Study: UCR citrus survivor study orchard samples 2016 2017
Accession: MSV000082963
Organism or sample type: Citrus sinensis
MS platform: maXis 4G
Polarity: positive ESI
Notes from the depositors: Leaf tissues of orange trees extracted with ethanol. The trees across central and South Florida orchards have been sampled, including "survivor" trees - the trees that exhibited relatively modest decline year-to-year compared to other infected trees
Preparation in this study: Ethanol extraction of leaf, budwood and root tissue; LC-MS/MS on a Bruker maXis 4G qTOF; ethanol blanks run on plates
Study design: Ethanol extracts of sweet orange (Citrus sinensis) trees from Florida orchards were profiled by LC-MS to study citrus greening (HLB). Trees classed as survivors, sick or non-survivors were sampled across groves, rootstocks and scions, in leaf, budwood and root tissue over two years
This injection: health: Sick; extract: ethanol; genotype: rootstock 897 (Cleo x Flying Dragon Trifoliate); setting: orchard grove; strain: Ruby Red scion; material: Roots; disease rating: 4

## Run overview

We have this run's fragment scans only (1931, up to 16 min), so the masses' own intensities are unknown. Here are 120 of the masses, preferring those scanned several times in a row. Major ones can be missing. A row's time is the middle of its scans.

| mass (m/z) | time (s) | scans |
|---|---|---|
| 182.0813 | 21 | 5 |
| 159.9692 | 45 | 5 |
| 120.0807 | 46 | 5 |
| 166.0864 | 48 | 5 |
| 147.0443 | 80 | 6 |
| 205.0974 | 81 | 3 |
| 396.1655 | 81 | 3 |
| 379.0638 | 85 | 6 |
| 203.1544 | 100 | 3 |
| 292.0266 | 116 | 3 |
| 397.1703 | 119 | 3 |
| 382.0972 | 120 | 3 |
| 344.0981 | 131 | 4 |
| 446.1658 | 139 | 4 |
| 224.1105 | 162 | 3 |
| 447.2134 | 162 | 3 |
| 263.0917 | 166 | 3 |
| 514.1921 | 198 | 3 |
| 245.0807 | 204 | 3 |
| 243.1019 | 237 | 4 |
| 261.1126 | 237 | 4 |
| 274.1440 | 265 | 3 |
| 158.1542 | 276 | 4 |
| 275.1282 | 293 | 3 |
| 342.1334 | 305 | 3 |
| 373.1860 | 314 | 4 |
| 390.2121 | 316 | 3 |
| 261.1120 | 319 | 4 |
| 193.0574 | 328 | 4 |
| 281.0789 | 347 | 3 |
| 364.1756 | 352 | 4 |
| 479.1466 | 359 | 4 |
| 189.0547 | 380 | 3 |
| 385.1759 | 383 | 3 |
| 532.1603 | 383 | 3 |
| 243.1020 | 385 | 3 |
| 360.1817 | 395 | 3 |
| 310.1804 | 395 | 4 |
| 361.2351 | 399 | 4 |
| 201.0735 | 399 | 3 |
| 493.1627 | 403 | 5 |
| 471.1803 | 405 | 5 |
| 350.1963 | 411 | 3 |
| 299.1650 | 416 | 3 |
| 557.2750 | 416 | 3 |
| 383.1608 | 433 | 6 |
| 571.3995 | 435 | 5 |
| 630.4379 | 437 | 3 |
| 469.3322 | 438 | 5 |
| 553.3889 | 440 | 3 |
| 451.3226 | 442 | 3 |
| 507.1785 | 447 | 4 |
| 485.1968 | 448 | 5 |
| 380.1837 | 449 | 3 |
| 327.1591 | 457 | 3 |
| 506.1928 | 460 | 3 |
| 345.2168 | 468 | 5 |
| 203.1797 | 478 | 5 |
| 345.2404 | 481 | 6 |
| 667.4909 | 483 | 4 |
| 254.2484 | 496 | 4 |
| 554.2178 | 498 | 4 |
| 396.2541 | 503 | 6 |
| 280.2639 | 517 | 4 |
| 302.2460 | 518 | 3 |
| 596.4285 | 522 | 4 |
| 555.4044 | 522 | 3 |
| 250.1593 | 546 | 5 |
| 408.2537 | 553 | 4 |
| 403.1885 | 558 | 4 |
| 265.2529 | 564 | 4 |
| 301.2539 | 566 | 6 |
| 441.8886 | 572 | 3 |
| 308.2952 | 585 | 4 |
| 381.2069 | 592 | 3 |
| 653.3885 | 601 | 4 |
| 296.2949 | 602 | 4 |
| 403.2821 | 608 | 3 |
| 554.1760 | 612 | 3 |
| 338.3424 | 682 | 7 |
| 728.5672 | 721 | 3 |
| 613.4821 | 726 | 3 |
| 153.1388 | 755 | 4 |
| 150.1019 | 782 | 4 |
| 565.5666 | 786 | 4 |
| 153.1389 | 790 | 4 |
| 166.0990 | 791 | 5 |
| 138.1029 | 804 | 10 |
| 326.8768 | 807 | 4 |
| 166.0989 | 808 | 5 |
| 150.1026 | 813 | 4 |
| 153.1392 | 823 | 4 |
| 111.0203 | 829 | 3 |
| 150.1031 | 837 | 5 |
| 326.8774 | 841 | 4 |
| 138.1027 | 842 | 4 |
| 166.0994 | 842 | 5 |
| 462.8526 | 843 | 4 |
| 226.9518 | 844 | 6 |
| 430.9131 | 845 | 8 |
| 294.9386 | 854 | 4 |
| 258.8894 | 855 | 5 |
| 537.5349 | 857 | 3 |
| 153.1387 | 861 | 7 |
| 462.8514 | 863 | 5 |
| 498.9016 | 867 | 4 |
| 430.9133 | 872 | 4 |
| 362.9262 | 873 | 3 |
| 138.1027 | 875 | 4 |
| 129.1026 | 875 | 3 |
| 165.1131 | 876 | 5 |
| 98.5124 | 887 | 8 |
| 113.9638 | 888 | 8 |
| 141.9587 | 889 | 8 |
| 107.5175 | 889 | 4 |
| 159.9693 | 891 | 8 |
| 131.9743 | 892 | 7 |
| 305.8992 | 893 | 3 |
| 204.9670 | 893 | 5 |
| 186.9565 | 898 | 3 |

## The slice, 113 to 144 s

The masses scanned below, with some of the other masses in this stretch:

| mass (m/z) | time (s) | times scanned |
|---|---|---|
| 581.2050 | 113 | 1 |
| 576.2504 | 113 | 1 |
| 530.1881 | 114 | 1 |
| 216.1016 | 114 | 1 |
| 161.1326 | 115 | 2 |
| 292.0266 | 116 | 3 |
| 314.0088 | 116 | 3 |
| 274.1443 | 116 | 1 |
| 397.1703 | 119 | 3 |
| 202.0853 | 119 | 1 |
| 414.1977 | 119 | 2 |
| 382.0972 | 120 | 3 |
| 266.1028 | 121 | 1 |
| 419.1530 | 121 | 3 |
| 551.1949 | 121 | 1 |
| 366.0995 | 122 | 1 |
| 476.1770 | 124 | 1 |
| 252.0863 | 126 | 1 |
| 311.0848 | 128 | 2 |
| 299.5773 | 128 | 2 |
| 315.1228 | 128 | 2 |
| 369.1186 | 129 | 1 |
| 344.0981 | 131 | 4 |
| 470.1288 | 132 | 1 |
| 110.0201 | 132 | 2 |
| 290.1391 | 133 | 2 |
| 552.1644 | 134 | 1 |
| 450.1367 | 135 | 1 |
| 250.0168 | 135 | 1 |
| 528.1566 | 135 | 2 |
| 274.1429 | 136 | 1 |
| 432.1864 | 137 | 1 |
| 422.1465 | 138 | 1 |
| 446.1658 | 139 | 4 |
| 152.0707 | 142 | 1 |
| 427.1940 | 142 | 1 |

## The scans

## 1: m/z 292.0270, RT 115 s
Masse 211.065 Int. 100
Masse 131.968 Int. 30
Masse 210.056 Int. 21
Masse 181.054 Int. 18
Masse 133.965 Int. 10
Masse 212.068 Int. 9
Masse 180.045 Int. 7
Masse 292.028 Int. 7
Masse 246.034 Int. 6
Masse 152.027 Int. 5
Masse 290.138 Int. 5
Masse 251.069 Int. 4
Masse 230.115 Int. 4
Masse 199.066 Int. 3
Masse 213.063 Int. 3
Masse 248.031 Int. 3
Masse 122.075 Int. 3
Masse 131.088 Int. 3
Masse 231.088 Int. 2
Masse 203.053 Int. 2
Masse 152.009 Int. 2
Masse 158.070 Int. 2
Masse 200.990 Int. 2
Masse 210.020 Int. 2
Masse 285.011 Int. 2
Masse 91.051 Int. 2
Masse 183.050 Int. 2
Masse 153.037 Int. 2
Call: Likely Thiamethoxam, CN1COCN(Cc2cnc(Cl)s2)C1=N[N+](=O)[O-] (C8H10ClN5O3S, [M+H]+). Likely class: Azoles.
Chance of each structure for C8H10ClN5O3S [M+H]+:
  Thiamethoxam, CN1COCN(Cc2cnc(Cl)s2)C1=N[N+](=O)[O-] (73%)
  CN1C(=N[N+](=O)[O-])NCOC1Cc1cnc(Cl)s1 (5%)
  not listed (22%)
Peak formulas, by exact mass:
  131.968: C4H3ClNS+ from *Cc1cnc(Cl)s1
  181.054: C7H9N4S+
  210.056: C8H10N4OS+•
  211.065: C8H11N4OS+ (loss of ClNO2)
  292.028: C8H11ClN5O3S+ precursor

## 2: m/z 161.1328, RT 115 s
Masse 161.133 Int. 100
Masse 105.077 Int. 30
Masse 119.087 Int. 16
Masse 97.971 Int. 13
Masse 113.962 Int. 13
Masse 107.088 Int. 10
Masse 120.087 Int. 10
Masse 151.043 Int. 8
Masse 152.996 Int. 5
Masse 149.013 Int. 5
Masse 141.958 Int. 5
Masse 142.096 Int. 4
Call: Ion formula C12H17+; adduct and structure open. This scan alone may not settle the call.

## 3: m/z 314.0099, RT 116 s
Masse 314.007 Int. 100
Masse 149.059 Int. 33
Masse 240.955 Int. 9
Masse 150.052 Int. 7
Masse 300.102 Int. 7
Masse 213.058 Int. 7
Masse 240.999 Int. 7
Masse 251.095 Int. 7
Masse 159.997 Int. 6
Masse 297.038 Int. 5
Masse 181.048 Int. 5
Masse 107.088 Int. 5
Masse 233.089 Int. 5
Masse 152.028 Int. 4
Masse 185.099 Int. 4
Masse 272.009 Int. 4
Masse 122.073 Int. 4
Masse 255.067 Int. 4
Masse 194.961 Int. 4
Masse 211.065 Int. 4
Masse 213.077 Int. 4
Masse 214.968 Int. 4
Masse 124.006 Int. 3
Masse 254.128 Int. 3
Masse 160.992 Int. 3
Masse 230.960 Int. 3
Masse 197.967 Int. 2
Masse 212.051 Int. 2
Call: Comes out with scan 1, and together they fit one molecule, C8H10ClN5O3S, as [M+H]+ there and [M+Na]+ here. That would make the ion C8H10ClN5NaO3S+.

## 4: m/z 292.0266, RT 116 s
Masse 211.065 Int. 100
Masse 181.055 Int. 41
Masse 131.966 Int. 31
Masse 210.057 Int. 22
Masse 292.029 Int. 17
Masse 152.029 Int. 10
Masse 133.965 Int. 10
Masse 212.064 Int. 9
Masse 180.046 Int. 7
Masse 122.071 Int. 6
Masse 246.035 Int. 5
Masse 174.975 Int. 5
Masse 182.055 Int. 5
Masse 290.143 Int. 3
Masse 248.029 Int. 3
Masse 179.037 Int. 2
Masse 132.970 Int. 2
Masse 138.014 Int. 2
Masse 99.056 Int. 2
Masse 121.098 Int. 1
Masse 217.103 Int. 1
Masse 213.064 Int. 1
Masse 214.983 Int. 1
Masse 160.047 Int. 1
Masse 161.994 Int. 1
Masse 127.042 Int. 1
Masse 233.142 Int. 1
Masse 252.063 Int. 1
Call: Putatively Thiamethoxam (C8H10ClN5O3S, [M+H]+): CN1COCN(Cc2cnc(Cl)s2)C1=N[N+](=O)[O-].
Peak formulas, by exact mass:
  122.071: C6H8N3+
  152.029: C5H11ClNS+
  181.055: C7H9N4S+
  210.057: C8H10N4OS+•
  211.065: C8H11N4OS+ (loss of ClNO2)
  292.029: C8H11ClN5O3S+ precursor

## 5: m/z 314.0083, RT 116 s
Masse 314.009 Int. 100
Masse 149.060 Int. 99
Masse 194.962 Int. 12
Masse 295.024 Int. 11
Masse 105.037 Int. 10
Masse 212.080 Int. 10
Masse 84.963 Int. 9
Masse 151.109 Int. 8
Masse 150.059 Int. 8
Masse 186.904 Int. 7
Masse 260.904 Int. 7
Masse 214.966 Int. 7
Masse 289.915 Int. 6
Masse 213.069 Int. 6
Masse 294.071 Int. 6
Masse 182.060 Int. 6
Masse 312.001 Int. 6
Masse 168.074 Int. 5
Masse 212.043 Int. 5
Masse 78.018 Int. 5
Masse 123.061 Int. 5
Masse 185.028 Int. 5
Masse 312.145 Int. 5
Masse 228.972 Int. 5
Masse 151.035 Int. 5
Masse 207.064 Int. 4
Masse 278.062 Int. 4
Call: Elutes with scan 1, and together they fit one molecule, C8H10ClN5O3S, as [M+H]+ there and [M+Na]+ here. The ion is then C8H10ClN5NaO3S+.

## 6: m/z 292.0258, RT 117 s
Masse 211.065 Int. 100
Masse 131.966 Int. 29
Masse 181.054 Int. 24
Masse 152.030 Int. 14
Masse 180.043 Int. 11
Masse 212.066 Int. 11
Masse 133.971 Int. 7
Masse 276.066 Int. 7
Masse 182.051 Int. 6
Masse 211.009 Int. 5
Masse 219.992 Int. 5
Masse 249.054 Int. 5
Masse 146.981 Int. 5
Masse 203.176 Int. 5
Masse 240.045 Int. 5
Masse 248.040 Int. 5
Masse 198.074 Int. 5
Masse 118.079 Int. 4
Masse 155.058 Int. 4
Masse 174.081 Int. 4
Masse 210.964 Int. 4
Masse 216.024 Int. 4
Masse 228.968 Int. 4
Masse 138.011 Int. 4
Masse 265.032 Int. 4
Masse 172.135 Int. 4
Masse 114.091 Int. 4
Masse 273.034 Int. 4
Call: Likely Thiamethoxam, CN1COCN(Cc2cnc(Cl)s2)C1=N[N+](=O)[O-] (C8H10ClN5O3S, [M+H]+). Likely class: Azoles.
Chance of each structure for C8H10ClN5O3S [M+H]+:
  Thiamethoxam, CN1COCN(Cc2cnc(Cl)s2)C1=N[N+](=O)[O-] (83%)
  not listed (17%)
Peak formulas, by exact mass:
  152.030: C5H11ClNS+
  181.054: C7H9N4S+
  211.065: C8H11N4OS+ (loss of ClNO2)

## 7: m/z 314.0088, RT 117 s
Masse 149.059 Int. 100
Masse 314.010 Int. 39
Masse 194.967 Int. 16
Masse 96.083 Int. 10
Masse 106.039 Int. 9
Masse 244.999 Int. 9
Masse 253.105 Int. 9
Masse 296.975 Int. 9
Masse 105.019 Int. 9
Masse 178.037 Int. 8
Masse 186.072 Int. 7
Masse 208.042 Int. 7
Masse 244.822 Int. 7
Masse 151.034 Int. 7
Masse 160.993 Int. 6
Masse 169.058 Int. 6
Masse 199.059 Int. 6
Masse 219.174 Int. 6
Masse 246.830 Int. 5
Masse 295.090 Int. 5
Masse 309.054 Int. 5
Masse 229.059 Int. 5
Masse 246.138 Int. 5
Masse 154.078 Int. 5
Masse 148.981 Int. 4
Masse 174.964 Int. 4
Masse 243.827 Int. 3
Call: Appears at about the same time as scan 1, and the two masses fit one molecule, C8H10ClN5O3S, as [M+H]+ there and [M+Na]+ here. The ion is then C8H10ClN5NaO3S+.

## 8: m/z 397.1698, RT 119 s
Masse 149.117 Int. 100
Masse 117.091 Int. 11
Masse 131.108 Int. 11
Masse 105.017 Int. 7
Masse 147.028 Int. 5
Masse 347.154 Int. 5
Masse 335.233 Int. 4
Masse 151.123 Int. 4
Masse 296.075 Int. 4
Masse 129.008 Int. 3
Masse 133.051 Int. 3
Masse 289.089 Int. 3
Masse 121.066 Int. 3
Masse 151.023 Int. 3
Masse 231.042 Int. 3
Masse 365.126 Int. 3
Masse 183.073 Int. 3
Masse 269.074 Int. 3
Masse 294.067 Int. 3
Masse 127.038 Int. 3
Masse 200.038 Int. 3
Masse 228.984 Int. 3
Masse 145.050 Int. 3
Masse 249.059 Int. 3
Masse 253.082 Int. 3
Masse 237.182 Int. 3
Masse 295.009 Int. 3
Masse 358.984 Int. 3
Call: By mass alone: 149.117 C7H17O3+, 117.091 C6H13O2+.

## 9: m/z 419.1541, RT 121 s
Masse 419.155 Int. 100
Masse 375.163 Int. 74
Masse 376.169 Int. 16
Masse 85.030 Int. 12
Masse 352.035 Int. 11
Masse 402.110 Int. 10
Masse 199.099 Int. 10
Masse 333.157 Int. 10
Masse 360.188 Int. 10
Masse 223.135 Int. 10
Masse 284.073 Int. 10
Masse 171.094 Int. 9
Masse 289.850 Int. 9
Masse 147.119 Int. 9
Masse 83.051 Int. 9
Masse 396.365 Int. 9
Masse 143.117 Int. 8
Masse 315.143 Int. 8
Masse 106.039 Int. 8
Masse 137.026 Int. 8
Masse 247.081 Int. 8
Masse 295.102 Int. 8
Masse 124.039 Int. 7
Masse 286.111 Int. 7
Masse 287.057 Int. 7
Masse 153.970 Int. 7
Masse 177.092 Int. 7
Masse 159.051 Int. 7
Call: Tentative composition C16H28NaO11+. This scan alone may not settle the call.

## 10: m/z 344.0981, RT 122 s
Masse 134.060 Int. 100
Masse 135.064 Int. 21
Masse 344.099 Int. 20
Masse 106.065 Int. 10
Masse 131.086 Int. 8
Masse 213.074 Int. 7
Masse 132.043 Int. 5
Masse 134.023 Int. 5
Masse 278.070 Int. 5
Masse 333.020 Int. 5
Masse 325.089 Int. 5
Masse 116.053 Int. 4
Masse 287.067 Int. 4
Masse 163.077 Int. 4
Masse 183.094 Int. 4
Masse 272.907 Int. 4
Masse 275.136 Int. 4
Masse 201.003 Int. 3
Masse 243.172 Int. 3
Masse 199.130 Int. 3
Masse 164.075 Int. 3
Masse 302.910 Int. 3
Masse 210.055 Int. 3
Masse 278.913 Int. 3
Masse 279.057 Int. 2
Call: By mass alone: 131.086 C10H11+, 106.065 C7H8N+.

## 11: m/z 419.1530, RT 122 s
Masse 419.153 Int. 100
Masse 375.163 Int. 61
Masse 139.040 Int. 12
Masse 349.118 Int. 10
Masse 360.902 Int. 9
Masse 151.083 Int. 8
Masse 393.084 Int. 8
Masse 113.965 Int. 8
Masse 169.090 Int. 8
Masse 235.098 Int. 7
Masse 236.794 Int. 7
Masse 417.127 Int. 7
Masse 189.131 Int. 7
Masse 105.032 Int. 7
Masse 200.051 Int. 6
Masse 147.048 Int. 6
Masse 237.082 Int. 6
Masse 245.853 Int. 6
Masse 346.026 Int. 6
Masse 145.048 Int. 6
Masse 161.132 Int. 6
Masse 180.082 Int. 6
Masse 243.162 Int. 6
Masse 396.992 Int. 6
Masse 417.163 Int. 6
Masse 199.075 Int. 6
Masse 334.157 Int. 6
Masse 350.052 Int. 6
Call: Tentative composition C16H28NaO11+. This scan alone may not settle the call.

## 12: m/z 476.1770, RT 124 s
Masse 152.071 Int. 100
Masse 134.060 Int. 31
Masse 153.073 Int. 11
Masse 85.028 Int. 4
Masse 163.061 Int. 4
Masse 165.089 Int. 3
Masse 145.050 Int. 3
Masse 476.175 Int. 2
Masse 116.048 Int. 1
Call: Ion formula C20H30NO12+; adduct and structure open. Likely class: Benzene and substituted derivatives.
Peak formulas, by exact mass:
  85.028: C4H5O2+
  134.060: C8H8NO+
  152.071: C8H10NO2+
  476.175: C20H30NO12+ precursor

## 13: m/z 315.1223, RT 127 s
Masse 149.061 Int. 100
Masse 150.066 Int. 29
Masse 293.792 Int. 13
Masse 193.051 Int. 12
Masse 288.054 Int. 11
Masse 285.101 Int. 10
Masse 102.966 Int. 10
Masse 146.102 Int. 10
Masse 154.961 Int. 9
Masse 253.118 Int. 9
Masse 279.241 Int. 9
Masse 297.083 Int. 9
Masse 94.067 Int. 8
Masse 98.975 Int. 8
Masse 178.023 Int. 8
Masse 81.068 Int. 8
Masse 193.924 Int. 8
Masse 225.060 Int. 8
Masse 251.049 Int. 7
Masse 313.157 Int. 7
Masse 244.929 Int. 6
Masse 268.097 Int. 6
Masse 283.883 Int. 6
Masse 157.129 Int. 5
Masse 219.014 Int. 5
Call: Tentative composition C18H19O5+. This scan alone may not settle the call.

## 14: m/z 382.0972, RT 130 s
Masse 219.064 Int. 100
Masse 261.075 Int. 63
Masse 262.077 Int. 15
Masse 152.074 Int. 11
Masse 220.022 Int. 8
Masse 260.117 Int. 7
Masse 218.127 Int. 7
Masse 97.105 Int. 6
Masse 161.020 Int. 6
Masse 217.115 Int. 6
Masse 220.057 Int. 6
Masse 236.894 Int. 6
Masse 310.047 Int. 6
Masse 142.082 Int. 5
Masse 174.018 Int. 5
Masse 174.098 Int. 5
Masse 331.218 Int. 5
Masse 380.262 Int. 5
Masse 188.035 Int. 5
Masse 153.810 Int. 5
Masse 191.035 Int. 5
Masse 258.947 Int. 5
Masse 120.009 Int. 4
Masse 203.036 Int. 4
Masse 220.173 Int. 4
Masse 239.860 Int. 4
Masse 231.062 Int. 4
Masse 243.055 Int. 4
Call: Tentative composition C17H20NO7S+. This scan alone may not settle the call.

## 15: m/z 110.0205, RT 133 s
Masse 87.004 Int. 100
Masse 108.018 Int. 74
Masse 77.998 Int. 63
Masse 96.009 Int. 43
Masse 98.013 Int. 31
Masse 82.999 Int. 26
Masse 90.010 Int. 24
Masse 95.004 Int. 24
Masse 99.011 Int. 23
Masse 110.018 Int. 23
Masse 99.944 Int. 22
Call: Reads as inorganic or metal-containing ion. This scan alone may not settle the call.

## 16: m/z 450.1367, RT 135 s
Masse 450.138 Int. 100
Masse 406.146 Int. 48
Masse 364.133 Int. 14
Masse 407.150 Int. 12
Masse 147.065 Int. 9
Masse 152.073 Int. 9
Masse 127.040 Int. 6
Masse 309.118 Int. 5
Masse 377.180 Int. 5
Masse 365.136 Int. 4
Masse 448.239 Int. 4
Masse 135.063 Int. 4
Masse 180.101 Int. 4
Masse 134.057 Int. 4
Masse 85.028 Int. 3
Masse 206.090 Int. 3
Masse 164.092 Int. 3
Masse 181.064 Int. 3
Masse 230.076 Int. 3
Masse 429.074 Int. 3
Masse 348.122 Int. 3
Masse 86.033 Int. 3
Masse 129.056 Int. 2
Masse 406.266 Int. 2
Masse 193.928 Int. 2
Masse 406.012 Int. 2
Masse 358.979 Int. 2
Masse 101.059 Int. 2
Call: Tentative composition C19H25NNaO10+. This ion alone may not settle the call.

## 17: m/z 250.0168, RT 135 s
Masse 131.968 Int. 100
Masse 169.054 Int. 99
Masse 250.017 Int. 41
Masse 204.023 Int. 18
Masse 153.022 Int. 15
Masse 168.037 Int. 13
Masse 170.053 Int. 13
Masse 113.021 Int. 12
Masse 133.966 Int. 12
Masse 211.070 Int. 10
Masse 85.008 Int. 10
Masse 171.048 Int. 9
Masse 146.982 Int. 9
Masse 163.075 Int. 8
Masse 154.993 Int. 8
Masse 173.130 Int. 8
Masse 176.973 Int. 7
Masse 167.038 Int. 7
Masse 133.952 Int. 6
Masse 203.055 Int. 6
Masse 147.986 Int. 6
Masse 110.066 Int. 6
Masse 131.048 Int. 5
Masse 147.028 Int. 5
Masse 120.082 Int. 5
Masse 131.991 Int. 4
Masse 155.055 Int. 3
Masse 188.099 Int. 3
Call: Clothianidin, CN=C(NCc1cnc(Cl)s1)N[N+](=O)[O-]; C6H8ClN5O2S, [M+H]+. No standard was run. Likely class: Azoles.
Chance of each structure for C6H8ClN5O2S [M+H]+:
  Clothianidin, CN=C(NCc1cnc(Cl)s1)N[N+](=O)[O-] (100%)
  not listed (0%)
Peak formulas, by exact mass:
  131.968: C4H3ClNS+ from *Cc1cnc(Cl)s1
  167.038: C6H7N4S+ (loss of H2ClNO2)
  169.054: C6H9N4S+ (loss of ClNO2)
  250.017: C6H9ClN5O2S+ precursor

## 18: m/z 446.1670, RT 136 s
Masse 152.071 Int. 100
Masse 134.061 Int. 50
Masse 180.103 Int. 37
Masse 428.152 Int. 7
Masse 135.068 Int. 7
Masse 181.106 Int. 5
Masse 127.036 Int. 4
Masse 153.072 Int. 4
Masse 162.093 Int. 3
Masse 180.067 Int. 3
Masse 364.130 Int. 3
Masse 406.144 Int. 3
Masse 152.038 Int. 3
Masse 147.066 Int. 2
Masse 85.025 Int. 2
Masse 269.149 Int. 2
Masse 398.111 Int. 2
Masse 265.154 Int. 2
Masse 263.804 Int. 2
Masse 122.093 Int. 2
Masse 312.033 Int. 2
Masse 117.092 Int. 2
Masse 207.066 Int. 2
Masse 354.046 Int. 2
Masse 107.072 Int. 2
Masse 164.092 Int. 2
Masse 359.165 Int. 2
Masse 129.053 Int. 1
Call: Tentative composition C19H28NO11+.
Peak formulas, by exact mass:
  134.061: C8H8NO+
  152.071: C8H10NO2+
  180.103: C10H14NO2+

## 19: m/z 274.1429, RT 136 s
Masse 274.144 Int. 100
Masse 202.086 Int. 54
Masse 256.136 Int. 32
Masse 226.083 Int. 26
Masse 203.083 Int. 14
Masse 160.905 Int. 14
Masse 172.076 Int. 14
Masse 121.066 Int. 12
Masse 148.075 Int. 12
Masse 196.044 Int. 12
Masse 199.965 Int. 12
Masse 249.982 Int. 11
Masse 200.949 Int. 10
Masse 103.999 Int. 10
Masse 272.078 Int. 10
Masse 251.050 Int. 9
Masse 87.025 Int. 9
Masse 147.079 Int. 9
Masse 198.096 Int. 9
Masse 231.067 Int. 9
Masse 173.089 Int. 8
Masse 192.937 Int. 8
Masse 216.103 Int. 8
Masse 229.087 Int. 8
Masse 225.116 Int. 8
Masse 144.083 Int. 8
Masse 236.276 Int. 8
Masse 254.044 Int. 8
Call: Tentative composition C16H20NO3+. This scan alone may not settle the call.

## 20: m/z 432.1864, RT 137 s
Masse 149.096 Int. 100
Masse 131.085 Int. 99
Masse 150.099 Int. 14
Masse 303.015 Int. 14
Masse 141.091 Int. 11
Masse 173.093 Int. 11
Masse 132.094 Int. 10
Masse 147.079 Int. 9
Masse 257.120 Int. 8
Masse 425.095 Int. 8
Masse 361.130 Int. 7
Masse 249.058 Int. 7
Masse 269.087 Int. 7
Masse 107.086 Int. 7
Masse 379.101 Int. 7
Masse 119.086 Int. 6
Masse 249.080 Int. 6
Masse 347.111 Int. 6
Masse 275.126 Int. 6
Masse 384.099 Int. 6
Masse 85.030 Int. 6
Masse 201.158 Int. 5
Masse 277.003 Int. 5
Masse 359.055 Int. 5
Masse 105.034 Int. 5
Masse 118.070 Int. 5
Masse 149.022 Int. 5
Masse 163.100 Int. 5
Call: Tentative composition C19H30NO10+.

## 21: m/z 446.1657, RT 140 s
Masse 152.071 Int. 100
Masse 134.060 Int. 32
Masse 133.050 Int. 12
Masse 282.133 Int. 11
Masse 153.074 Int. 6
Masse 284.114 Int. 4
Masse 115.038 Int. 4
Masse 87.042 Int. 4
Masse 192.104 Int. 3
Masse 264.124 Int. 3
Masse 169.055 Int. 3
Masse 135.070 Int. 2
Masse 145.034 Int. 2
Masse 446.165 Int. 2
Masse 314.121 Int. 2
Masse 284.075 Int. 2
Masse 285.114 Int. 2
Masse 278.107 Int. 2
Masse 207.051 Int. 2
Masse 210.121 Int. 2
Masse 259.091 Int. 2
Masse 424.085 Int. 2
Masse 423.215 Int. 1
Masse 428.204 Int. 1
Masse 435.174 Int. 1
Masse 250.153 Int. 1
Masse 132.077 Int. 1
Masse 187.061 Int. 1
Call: C19H28NO11+; most likely C19H27NO11 as [M+H]+. No structure assigned.
Chance of each structure for C19H27NO11 [M+H]+:
  Lucuminamide, NC(=O)C(OC1OC(COC2OCC(O)C(O)C2O)C(O)C(O)C1O)c1ccccc1 (7%)
  CNc1ccccc1C(=O)OC1OC(COC2OCC(O)C(O)C2O)C(O)C(O)C1O (in silico) (5%)
  CNc1ccccc1C(=O)OC1OC(COC2OCC(O)(CO)C2O)C(O)C(O)C1O (in silico) (3%)
  not listed (85%)
Peak formulas, by exact mass:
  115.038: C5H7O3+
  133.050: C5H9O4+
  134.060: C8H8NO+
  152.071: C8H10NO2+
  282.133: C14H20NO5+
  284.114: C13H18NO6+
  446.165: C19H28NO11+ precursor

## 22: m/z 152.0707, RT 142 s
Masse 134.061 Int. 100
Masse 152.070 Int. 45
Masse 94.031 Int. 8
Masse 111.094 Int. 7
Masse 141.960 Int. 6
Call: Ion formula C8H10NO2+; adduct and structure open. Possibly formed in the source.
Peak formulas, by exact mass:
  134.061: C8H8NO+ (loss of H2O)
  152.070: C8H10NO2+ precursor

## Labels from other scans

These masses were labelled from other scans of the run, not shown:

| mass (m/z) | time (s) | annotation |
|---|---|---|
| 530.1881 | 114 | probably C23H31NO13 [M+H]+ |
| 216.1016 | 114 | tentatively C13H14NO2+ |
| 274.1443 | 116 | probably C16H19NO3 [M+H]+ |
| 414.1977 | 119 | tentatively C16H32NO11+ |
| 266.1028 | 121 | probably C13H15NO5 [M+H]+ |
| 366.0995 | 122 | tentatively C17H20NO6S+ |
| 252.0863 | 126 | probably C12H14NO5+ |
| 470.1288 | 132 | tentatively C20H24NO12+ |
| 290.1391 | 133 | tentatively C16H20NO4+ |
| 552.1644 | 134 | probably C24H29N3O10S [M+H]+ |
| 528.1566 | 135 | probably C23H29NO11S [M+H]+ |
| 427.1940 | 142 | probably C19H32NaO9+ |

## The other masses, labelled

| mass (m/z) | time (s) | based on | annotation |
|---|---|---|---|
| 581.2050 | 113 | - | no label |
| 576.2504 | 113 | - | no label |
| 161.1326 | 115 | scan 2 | probably C12H17+ |
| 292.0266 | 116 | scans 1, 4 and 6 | likely Thiamethoxam, C8H10ClN5O3S [M+H]+ |
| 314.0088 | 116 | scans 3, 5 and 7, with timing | probably [M+Na]+ of the molecule that gives 292.0266 (likely Thiamethoxam) |
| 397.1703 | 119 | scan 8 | no label |
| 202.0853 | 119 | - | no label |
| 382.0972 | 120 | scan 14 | tentatively C17H20NO7S+ |
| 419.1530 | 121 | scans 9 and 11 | tentatively C16H28NaO11+ |
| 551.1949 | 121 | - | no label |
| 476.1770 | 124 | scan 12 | C20H30NO12+ |
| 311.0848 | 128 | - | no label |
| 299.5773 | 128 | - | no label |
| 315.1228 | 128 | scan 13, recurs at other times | tentatively C18H19O5+ (perhaps background, or a peak's tail) |
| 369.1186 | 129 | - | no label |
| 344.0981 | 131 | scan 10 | no label |
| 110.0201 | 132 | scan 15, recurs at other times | probably an inorganic or metal-containing ion (perhaps background, or a peak's tail) |
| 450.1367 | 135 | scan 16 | tentatively C19H25NNaO10+ |
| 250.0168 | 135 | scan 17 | Clothianidin, C6H8ClN5O2S [M+H]+ |
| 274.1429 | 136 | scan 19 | tentatively C16H20NO3+ |
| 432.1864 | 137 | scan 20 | tentatively C19H30NO10+ |
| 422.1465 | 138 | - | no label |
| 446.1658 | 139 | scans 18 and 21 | probably C19H27NO11 [M+H]+ |
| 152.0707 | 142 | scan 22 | C8H10NO2+ |

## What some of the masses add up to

- At 116 s, 2 masses probably come from one molecule, likely Thiamethoxam (C8H10ClN5O3S): 292.0266 [M+H]+ and 314.0088 [M+Na]+.